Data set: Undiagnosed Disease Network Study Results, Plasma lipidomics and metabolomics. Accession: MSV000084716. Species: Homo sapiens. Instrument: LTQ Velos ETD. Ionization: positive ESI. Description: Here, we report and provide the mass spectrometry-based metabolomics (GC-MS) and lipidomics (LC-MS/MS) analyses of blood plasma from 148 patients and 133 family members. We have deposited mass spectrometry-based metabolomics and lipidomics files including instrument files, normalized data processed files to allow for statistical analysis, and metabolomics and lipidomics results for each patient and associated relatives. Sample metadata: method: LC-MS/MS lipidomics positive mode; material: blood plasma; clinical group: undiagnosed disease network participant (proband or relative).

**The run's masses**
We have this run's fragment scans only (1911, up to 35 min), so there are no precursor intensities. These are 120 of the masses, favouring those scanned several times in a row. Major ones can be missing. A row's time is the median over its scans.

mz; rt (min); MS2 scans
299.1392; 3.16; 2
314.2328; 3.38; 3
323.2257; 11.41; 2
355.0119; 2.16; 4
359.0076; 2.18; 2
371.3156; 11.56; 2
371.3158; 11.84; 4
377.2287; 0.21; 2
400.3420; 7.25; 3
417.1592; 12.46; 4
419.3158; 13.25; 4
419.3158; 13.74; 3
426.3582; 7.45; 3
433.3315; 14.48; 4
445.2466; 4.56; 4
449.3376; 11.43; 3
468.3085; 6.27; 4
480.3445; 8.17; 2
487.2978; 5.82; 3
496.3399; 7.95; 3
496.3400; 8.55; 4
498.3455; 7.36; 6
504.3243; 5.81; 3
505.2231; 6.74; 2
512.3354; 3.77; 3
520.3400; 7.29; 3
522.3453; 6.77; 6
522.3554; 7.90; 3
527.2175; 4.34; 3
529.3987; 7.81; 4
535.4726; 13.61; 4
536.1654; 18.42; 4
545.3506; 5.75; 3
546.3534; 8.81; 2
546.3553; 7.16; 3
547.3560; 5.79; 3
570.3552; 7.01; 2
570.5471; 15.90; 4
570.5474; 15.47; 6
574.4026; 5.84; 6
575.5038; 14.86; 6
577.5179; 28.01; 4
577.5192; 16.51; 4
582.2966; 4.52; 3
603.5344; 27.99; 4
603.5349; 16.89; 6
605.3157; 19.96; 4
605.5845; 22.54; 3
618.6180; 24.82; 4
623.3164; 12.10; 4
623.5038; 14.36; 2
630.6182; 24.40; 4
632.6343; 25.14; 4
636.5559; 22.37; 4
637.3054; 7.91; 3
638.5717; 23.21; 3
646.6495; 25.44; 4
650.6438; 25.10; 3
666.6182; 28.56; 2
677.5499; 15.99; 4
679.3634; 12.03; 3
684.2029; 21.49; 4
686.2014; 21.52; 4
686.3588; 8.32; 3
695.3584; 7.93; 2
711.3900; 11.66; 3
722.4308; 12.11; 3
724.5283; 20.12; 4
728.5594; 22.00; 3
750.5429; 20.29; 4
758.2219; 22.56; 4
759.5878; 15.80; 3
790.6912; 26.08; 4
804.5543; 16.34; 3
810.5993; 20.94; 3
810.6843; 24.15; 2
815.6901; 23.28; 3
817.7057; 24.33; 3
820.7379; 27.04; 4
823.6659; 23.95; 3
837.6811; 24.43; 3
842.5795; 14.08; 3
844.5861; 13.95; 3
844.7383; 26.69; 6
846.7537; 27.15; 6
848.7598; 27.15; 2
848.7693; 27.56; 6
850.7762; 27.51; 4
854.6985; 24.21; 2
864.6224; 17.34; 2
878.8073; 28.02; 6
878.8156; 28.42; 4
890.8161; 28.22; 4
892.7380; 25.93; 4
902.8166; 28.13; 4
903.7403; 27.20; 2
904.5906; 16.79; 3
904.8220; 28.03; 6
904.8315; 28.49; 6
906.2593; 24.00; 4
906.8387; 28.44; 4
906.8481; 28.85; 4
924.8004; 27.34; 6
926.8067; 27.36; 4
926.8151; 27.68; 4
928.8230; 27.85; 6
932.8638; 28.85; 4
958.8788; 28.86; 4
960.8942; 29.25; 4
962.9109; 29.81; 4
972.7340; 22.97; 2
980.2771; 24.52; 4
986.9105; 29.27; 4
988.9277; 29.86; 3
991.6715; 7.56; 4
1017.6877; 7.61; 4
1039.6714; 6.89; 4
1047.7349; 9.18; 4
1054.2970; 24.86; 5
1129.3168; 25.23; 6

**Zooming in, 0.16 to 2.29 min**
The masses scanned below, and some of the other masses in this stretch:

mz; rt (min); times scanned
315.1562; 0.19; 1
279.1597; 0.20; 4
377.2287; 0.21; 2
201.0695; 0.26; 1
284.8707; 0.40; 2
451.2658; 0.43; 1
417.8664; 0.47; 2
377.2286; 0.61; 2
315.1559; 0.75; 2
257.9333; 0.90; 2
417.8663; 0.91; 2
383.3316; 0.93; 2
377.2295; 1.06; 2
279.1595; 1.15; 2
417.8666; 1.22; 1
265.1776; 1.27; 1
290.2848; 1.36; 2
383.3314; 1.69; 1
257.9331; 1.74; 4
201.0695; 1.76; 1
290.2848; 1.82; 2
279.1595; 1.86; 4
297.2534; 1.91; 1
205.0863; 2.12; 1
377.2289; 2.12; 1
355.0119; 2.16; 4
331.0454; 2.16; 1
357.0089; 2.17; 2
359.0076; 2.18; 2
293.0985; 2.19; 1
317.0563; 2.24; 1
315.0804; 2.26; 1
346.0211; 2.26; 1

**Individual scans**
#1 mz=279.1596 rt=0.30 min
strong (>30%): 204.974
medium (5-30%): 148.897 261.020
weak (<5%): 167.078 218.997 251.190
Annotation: Ion formula probably C16H23O4+. This scan alone may not settle the call. Much of the strong signal is not assigned to this ion.

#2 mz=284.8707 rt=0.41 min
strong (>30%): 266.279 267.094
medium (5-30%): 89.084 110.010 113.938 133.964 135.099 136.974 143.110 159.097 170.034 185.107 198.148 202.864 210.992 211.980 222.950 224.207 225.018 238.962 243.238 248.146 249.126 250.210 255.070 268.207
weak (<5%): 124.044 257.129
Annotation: Reads as inorganic or metal-containing ion. This scan alone may not settle the call.

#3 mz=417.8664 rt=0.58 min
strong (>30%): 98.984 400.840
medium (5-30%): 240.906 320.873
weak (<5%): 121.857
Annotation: Reads as inorganic or metal-containing ion.

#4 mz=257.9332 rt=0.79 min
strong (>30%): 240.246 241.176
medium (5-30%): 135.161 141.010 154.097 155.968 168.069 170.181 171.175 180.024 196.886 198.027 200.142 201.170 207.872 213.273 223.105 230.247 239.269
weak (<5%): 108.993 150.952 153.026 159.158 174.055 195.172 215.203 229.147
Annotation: No confident formula. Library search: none.

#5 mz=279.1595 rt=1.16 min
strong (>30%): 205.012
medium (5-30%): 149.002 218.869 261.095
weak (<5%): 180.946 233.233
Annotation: Ion formula probably C16H23O4+. This scan alone may not settle the call. Much of the strong signal is not assigned to this ion.

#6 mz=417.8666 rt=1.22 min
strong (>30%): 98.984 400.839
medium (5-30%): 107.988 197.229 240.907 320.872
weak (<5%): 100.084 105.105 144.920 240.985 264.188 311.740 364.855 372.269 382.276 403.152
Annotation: Reads as inorganic or metal-containing ion.

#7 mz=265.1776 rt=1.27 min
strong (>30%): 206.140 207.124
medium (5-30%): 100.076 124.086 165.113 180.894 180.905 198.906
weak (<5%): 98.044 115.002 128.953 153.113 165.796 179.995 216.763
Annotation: Low-mass fragments fit 165.113 C8H13N4+, 124.086 C6H10N3+, 100.076 C5H10NO+. Candidate ion formulas, none certain: C12H21N6O+, score 0.08. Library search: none.

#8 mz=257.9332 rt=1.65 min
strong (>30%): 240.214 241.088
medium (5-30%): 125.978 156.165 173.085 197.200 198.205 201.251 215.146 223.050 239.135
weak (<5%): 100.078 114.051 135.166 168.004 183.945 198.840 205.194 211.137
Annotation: Reads as inorganic or metal-containing ion. This scan alone may not settle the call.

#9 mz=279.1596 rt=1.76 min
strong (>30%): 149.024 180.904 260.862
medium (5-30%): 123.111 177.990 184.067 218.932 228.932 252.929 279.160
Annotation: Composition C16H23O4+; not identified further. This scan alone may not settle the call.

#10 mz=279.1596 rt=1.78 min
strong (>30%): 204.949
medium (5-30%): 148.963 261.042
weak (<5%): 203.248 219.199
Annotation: Ion formula probably C16H23O4+. This scan alone may not settle the call. Much of the strong signal is not assigned to this ion.

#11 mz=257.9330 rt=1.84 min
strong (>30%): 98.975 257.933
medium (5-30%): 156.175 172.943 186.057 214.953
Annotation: Reads as inorganic or metal-containing ion. This scan alone may not settle the call.

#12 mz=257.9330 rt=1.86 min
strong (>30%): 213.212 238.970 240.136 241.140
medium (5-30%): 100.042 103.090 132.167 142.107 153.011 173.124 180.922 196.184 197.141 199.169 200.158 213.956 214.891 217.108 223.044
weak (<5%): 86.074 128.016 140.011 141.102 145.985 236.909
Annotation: Reads as inorganic or metal-containing ion. This scan alone may not settle the call.

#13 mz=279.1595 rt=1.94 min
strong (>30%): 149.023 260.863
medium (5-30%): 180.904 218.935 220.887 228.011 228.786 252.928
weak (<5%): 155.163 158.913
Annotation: Composition C16H23O4+; not identified further. This scan alone may not settle the call.

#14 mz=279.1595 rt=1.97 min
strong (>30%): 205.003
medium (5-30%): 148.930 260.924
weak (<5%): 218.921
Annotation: Ion formula probably C16H23O4+. This scan alone may not settle the call. Much of the strong signal is not assigned to this ion.

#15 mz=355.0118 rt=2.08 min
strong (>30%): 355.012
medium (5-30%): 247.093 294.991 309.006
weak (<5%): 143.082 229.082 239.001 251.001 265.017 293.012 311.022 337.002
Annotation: Losses from the precursor: CH2O2 to 309.006, C2H4O2 to 294.991. Low-mass fragments fit 143.082 C6H11N2O2+. No confident formula. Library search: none.

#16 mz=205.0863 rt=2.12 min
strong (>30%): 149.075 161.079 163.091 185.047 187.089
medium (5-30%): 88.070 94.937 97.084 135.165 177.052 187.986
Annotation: Ion formula probably C12H13O3+. This scan alone may not settle the call. Much of the strong signal is not assigned to this ion.

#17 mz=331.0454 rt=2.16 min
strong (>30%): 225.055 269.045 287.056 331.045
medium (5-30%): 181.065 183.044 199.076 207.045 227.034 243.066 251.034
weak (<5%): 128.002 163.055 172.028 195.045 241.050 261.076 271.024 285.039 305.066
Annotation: Losses from the precursor: CO2 to 287.056. Candidate ion formulas, none certain: C16H11O8+, score 0.66; C11H16NaO8S+, score 0.29. Assuming C16H11O8+: fragment formulas: 287.056 C15H11O6+, 269.045 C15H9O5+, 243.066 C14H11O4+, 227.034 C13H7O4+, 225.055 C14H9O3+, 199.076 C13H11O2+, 195.045 C13H7O2+, 183.044 C12H7O2+, 181.065 C13H9O+. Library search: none.

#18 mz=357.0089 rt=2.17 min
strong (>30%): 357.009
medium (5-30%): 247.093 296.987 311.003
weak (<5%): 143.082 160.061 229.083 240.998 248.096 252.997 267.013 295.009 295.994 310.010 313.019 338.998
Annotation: Losses from the precursor: CH2O2 to 311.003, C2H4O2 to 296.987. Low-mass fragments fit 143.082 C6H11N2O2+. No confident formula. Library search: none.

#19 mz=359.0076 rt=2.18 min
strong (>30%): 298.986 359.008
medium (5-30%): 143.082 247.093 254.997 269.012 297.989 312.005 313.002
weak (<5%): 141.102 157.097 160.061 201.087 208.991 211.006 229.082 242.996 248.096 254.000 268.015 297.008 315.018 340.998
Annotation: Losses from the precursor: CH2O2 to 313.002, C2H4O2 to 298.986. Low-mass fragments fit 143.082 C6H11N2O2+. No confident formula. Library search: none.

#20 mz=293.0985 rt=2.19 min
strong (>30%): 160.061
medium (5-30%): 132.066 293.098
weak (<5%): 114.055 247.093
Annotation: [M+H]+ of C10H16N2O8: EDTA, O=C(O)CN(CCN(CC(=O)O)CC(=O)O)CC(=O)O. Class: Carboxylic acids and derivatives.
Peak assignments: 132.066 C5H10NO3+ | 160.061 C6H10NO4+ | 247.093 C9H15N2O6+ | 293.098 precursor
Chance of each structure for C10H16N2O8 [M+H]+: EDTA, O=C(O)CN(CCN(CC(=O)O)CC(=O)O)CC(=O)O (94%) | not listed (6%)

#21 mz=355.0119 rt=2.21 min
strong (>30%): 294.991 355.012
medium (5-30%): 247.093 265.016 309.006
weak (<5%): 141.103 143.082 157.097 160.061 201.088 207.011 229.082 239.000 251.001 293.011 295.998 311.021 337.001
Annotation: Losses from the precursor: CH2O2 to 309.006, C2H4O2 to 294.991. Low-mass fragments fit 143.082 C6H11N2O2+. No confident formula. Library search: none.

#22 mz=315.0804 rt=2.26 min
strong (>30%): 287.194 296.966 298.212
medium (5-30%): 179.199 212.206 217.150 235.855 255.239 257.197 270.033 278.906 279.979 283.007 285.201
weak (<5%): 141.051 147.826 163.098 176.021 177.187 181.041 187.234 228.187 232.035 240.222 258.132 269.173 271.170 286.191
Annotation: Appears at about the same time as scan 20, and together they fit one molecule, C10H16N2O8, as [M+H]+ there and [M+Na]+ here. So this ion is probably C10H16N2NaO8+.

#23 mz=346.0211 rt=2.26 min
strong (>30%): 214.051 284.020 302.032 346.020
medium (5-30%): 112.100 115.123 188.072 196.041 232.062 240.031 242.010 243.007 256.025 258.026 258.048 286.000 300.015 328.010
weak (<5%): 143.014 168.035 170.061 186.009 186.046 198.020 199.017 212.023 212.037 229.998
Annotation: Losses from the precursor: H2O to 328.010, CO2 to 302.032, C2H4O2 to 286.000. Low-mass fragments fit 115.123 C6H15N2+. No confident formula. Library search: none.

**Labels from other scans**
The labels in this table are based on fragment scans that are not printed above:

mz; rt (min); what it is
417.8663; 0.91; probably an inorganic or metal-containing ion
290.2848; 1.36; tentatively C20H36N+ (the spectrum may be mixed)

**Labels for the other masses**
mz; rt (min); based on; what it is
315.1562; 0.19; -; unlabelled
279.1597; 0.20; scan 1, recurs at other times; tentatively C16H23O4+ (the spectrum may be mixed) (perhaps background, or a peak's tail)
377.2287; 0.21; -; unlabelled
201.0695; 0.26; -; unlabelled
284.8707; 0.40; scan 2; probably an inorganic or metal-containing ion
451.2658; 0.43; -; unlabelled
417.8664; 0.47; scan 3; probably an inorganic or metal-containing ion
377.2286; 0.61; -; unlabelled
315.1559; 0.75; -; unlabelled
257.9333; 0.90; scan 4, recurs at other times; unlabelled (perhaps background, or a peak's tail)
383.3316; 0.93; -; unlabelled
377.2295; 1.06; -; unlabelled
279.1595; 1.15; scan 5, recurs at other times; tentatively C16H23O4+ (the spectrum may be mixed) (perhaps background, or a peak's tail)
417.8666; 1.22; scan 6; probably an inorganic or metal-containing ion
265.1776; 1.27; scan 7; unlabelled
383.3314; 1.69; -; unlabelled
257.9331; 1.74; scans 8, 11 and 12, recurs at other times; probably an inorganic or metal-containing ion (perhaps background, or a peak's tail)
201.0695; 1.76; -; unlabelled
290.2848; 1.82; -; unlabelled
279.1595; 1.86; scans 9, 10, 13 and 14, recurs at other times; probably C16H23O4+ (perhaps background, or a peak's tail)
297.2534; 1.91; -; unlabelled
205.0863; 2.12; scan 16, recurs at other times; tentatively C12H13O3+ (the spectrum may be mixed) (perhaps background, or a peak's tail)
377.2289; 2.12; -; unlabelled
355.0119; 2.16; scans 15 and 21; unlabelled
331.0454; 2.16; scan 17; unlabelled
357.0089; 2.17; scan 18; unlabelled
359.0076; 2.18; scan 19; unlabelled
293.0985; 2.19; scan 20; EDTA, C10H16N2O8 [M+H]+, usually a lab contaminant
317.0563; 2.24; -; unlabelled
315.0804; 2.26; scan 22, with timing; probably [M+Na]+ of the molecule that gives 293.0985 (EDTA), usually a lab contaminant
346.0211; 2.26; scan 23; unlabelled

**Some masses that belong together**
- At 2.19 min, 2 masses probably come from one molecule, EDTA (C10H16N2O8), usually a lab contaminant: 293.0985 [M+H]+ and 315.0804 [M+Na]+.